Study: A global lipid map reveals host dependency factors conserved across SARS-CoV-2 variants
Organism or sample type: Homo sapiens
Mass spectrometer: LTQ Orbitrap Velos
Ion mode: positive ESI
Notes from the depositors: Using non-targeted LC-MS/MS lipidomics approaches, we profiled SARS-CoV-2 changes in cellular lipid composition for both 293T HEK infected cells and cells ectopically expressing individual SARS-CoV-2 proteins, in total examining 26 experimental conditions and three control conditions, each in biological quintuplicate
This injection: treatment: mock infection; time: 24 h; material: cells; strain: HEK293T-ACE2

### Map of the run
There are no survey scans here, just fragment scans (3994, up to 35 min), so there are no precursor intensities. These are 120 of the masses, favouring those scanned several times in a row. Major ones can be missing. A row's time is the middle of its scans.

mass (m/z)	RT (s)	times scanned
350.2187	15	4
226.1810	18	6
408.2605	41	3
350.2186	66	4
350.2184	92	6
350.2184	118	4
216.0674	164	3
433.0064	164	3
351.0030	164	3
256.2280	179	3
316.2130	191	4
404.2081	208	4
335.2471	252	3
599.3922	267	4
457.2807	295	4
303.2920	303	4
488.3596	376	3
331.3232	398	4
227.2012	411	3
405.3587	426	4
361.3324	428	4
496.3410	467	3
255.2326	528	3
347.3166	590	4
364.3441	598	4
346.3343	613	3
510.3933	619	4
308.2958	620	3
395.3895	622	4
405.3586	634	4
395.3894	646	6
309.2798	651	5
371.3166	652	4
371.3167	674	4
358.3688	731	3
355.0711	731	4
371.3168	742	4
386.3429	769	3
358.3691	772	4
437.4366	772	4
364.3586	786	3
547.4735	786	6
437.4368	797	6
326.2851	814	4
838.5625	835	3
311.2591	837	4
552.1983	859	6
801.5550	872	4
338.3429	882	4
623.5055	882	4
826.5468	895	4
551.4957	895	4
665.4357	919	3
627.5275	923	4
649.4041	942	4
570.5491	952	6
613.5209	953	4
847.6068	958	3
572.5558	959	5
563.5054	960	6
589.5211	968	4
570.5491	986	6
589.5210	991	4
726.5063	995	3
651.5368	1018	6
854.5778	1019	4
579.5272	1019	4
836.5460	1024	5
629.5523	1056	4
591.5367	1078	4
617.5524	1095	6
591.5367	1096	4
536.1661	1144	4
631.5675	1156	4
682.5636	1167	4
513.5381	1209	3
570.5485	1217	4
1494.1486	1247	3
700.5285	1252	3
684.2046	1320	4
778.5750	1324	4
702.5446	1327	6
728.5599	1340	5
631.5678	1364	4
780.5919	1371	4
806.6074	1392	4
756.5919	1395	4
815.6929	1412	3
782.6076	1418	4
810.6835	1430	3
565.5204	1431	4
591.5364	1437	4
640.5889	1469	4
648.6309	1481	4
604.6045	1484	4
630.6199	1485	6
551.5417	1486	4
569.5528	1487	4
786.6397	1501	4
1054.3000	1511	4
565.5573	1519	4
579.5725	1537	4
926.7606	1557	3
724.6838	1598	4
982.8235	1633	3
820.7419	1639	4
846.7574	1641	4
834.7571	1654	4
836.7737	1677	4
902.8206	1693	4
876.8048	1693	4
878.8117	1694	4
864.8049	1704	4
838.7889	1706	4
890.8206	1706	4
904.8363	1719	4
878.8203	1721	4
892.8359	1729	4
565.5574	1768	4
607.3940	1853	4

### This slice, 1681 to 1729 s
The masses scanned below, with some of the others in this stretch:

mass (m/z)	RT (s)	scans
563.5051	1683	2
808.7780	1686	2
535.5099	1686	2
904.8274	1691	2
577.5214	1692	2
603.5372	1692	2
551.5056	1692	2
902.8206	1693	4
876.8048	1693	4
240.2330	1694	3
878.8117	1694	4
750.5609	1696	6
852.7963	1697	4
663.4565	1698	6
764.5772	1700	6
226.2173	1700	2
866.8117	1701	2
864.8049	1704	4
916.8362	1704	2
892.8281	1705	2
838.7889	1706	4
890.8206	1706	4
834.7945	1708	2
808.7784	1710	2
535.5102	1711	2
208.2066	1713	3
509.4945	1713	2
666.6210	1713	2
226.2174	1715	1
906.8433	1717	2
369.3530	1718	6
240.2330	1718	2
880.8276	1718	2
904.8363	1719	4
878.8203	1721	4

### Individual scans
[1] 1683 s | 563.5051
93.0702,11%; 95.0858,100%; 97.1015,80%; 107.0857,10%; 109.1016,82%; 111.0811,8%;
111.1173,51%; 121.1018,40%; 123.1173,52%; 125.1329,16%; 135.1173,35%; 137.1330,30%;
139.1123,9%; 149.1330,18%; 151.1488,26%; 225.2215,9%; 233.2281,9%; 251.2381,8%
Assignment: Fragment formulas: 109.1016 C8H13+, 97.1015 C7H13+, 95.0858 C7H11+. Composition C36H67O4+; not identified further. Likely class: Glycerolipids.

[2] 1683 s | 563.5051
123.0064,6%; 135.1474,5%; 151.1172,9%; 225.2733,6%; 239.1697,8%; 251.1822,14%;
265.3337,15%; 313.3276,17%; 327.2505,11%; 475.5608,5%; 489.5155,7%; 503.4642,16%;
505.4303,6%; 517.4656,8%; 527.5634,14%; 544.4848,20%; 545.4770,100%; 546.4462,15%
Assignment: Composition C36H67O4+; not identified further. A better scan would help confirm this. Some main peaks are unassigned, so the spectrum may be mixed.

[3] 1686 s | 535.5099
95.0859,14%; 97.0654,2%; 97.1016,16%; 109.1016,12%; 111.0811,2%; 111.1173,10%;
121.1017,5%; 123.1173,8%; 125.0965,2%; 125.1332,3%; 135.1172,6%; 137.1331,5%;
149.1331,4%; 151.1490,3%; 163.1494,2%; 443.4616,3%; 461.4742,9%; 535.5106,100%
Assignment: Fragments: 97.1016 C7H13+, 95.0859 C7H11+. Ion formula probably C35H67O3+.

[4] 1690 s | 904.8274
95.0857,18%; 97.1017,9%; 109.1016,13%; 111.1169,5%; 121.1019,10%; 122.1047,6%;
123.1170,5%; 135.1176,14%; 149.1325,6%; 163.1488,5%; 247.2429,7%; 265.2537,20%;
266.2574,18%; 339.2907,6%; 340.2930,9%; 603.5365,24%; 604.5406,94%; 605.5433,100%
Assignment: Composition C57H108NO6+; not identified further. The selected precursor is its M+2 isotope peak.

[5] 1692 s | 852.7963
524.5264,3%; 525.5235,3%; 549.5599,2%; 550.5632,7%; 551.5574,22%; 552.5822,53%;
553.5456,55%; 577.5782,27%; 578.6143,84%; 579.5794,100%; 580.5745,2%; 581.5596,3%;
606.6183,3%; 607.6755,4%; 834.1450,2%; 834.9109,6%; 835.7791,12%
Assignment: Ion formula probably C53H104NO6+. The selected precursor is its M+2 isotope peak.

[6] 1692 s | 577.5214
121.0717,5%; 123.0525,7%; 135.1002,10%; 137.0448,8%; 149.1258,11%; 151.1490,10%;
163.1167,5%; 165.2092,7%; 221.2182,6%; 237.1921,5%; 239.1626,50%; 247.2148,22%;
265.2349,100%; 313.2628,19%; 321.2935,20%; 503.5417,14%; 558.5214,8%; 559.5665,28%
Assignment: Composition C37H69O4+; not identified further. A better scan would help confirm this. Some main peaks are unassigned, so the spectrum may be mixed.

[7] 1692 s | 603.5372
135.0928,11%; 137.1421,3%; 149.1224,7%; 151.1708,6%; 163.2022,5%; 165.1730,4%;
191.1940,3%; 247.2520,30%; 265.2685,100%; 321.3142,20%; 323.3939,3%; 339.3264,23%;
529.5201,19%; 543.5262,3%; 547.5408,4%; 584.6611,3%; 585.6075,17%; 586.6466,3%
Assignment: Ion formula probably C39H71O4+. Some main peaks are unassigned, so the spectrum may be mixed.

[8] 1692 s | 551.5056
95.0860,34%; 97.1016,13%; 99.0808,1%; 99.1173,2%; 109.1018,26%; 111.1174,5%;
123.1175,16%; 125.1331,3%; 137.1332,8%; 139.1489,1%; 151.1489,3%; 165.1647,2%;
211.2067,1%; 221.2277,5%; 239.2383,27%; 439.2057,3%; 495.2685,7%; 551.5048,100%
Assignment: Fragment formulas: 239.2383 C16H31O+, 109.1018 C8H13+, 95.0860 C7H11+. Composition C35H67O4+; not identified further.

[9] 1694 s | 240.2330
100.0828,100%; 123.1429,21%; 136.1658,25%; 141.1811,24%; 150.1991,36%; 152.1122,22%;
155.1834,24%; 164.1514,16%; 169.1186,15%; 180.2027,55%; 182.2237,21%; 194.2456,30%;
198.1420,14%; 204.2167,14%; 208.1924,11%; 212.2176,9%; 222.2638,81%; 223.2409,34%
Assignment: Ion formula probably C15H30NO+. This ion alone may not settle the call. Some main peaks are unassigned, so the spectrum may be mixed.

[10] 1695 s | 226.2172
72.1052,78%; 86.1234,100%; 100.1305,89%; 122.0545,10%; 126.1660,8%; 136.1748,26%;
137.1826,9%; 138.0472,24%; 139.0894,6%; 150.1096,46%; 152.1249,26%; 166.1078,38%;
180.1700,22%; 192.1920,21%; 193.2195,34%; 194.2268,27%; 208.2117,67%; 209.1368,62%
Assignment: Ion formula probably C14H28NO+. A better scan would help confirm this. Some main peaks are unassigned, so the spectrum may be mixed.

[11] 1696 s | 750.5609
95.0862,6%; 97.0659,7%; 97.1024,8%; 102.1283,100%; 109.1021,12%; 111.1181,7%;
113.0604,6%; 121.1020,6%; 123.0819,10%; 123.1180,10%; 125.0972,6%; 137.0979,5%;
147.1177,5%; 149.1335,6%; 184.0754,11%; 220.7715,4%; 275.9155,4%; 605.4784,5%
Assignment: Small ions: 123.1180 C9H15+, 113.0604 C6H9O2+, 109.1021 C8H13+, 102.1283 C6H16N+, 97.0659 C6H9O+.

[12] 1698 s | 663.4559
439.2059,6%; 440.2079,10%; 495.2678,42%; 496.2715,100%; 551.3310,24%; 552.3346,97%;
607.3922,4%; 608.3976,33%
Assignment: Peaks explained: 551.3310 C34H48O4P+, 495.2678 C30H40O4P+, 439.2059 C26H32O4P+. Likely Tris(2,4-di-tert-butylphenyl)phosphate, CC(C)(C)c1ccc(OP(=O)(Oc2ccc(C(C)(C)C)cc2C(C)(C)C)Oc2ccc(C(C)(C)C)cc2C(C)(C)C)c(C(C)(C)C)c1 (C42H63O4P, [M+H]+).

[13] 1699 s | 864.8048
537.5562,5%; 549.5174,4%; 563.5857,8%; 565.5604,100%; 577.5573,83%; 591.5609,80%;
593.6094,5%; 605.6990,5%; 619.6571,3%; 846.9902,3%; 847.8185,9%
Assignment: Ion formula probably C54H106NO6+. A better scan would help confirm this.

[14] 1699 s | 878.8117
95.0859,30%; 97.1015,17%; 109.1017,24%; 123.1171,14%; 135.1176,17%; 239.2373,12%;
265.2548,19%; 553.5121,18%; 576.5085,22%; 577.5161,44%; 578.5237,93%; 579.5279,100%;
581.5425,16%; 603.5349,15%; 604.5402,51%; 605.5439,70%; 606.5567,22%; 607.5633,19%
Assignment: Ion formula probably C55H106NO6+. The selected precursor is its M+2 isotope peak.

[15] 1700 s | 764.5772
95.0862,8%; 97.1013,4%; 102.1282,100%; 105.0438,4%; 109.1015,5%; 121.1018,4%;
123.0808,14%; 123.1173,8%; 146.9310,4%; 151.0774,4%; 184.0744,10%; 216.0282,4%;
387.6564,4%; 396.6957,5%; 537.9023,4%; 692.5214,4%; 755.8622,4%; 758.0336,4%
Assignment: Small ions: 123.1173 C9H15+, 123.0808 C8H11O+, 109.1015 C8H13+, 102.1282 C6H16N+, 95.0862 C7H11+.

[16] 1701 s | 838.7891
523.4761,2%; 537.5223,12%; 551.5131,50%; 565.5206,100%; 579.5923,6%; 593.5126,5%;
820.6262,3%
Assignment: Ion formula probably C52H104NO6+.

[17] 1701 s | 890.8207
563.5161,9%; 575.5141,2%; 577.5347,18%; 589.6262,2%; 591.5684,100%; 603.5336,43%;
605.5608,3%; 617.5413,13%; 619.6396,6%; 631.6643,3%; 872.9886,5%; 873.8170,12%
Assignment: Composition C56H108NO6+; not identified further. A better scan would help confirm this.

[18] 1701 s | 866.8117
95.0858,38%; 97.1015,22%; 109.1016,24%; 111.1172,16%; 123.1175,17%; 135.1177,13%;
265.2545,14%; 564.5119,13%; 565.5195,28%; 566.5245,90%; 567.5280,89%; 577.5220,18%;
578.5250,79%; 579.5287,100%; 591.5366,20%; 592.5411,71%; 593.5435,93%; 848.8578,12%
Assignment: Ion formula probably C54H106NO6+. The selected precursor is its M+2 isotope peak.

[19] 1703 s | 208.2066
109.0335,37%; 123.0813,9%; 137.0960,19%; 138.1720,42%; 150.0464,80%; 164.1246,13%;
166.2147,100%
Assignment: Ion formula probably C14H26N+. Some main peaks are unassigned, so the spectrum may be mixed.

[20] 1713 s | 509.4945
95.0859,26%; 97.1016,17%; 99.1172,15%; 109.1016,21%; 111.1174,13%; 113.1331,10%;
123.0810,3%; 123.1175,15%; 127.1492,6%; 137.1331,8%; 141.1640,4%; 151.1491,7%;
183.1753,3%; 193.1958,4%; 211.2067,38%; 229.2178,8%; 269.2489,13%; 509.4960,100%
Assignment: Fragments: 211.2067 C14H27O+, 123.1175 C9H15+, 109.1016 C8H13+, 99.1172 C7H15+, 97.1016 C7H13+, 95.0859 C7H11+. Ion formula probably C33H65O3+.

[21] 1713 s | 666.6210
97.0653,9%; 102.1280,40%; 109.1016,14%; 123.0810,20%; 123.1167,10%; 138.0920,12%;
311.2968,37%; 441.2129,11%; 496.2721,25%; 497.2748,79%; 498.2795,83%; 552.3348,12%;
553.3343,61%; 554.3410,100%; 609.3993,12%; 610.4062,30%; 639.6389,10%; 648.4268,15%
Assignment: Ion formula probably C45H80NO2+. A better scan would help confirm this.

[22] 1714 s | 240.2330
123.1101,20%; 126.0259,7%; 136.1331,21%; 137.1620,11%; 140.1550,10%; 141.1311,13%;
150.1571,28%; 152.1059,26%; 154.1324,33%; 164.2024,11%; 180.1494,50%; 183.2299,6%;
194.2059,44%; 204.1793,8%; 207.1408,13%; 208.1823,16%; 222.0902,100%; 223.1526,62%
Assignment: Ion formula probably C15H30NO+. A better scan would help confirm this. Some main peaks are unassigned, so the spectrum may be mixed.

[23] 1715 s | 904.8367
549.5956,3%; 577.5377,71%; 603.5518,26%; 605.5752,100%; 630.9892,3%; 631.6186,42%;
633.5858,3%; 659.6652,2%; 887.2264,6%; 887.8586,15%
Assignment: Composition C57H110NO6+; not identified further. A better scan would help confirm this.

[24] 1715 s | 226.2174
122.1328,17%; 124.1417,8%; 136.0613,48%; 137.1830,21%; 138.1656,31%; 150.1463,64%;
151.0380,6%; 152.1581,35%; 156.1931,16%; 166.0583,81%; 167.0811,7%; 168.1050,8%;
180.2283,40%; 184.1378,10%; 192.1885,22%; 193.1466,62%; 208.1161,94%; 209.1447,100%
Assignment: Ion formula probably C14H28NO+. A better scan would help confirm this. Some main peaks are unassigned, so the spectrum may be mixed.

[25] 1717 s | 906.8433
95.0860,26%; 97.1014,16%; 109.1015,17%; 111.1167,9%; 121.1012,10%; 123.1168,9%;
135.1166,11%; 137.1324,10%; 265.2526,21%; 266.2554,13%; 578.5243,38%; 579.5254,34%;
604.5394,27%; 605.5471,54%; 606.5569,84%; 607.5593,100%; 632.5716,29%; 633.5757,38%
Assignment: Composition C57H110NO6+; not identified further. The selected precursor is its M+2 isotope peak.

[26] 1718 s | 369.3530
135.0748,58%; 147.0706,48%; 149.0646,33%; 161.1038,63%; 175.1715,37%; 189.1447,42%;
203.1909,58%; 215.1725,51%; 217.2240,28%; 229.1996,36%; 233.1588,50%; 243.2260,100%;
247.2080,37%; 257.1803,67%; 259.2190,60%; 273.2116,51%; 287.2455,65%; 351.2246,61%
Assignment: Composition C27H45+; not identified further. A better scan would help confirm this. Some main peaks are unassigned, so the spectrum may be mixed.

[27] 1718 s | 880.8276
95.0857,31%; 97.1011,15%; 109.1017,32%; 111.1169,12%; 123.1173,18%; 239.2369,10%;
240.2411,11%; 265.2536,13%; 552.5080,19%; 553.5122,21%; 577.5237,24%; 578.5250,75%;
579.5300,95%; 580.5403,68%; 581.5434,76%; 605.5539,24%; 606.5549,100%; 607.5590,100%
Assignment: Composition C55H108NO6+; not identified further. The selected precursor is its M+2 isotope peak.

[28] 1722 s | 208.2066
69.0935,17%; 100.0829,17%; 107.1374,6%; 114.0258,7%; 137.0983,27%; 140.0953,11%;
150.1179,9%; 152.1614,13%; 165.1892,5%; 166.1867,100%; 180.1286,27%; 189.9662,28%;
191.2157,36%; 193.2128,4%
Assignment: Ion formula probably C14H26N+. Some main peaks are unassigned, so the spectrum may be mixed.

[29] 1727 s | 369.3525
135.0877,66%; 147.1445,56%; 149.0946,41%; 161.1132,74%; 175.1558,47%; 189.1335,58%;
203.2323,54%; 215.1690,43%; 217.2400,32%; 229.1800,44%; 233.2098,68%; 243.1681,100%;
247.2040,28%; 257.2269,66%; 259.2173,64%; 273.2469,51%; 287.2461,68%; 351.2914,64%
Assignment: Composition C27H45+; not identified further. A better scan would help confirm this. Some main peaks are unassigned, so the spectrum may be mixed.

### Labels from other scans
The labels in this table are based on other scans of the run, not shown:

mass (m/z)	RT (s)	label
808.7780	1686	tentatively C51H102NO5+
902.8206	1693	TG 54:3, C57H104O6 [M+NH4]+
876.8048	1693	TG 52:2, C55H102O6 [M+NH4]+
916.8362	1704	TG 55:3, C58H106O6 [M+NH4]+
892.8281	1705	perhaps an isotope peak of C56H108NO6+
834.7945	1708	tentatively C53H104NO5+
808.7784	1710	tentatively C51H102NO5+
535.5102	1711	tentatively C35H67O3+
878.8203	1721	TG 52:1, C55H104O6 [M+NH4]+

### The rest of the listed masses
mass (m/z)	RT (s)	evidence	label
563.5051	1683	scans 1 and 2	C36H67O4+
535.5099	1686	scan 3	tentatively C35H67O3+
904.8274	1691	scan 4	perhaps an isotope peak of C57H108NO6+
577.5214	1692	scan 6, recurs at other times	probably C37H69O4+ (the spectrum may be mixed) (perhaps background, or a peak's tail)
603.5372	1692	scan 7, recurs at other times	tentatively C39H71O4+ (the spectrum may be mixed) (perhaps background, or a peak's tail)
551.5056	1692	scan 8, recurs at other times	C35H67O4+ (perhaps background, or a peak's tail)
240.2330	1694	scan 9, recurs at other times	tentatively C15H30NO+ (the spectrum may be mixed) (perhaps background, or a peak's tail)
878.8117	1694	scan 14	perhaps an isotope peak of C55H106NO6+
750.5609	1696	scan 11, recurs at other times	unlabelled (perhaps background, or a peak's tail)
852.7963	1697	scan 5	perhaps an isotope peak of C53H104NO6+
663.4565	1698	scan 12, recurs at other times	likely Tris(2,4-di-tert-butylphenyl)phosphate, C42H63O4P [M+H]+, usually a lab contaminant (perhaps background, or a peak's tail)
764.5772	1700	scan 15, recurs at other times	unlabelled (perhaps background, or a peak's tail)
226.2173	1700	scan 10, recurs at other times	tentatively C14H28NO+ (the spectrum may be mixed) (perhaps background, or a peak's tail)
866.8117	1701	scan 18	perhaps an isotope peak of C54H106NO6+
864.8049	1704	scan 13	tentatively C54H106NO6+
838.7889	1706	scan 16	tentatively C52H104NO6+
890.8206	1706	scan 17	probably C56H108NO6+
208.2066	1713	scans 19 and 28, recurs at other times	tentatively C14H26N+ (the spectrum may be mixed) (perhaps background, or a peak's tail)
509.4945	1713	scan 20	tentatively C33H65O3+
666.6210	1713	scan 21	tentatively C45H80NO2+
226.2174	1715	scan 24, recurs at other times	tentatively C14H28NO+ (the spectrum may be mixed) (perhaps background, or a peak's tail)
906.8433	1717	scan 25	perhaps an isotope peak of C57H110NO6+
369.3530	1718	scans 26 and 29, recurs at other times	probably C27H45+ (the spectrum may be mixed) (perhaps background, or a peak's tail)
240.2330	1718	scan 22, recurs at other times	tentatively C15H30NO+ (the spectrum may be mixed) (perhaps background, or a peak's tail)
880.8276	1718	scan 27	perhaps an isotope peak of C55H108NO6+
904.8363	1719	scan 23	probably C57H110NO6+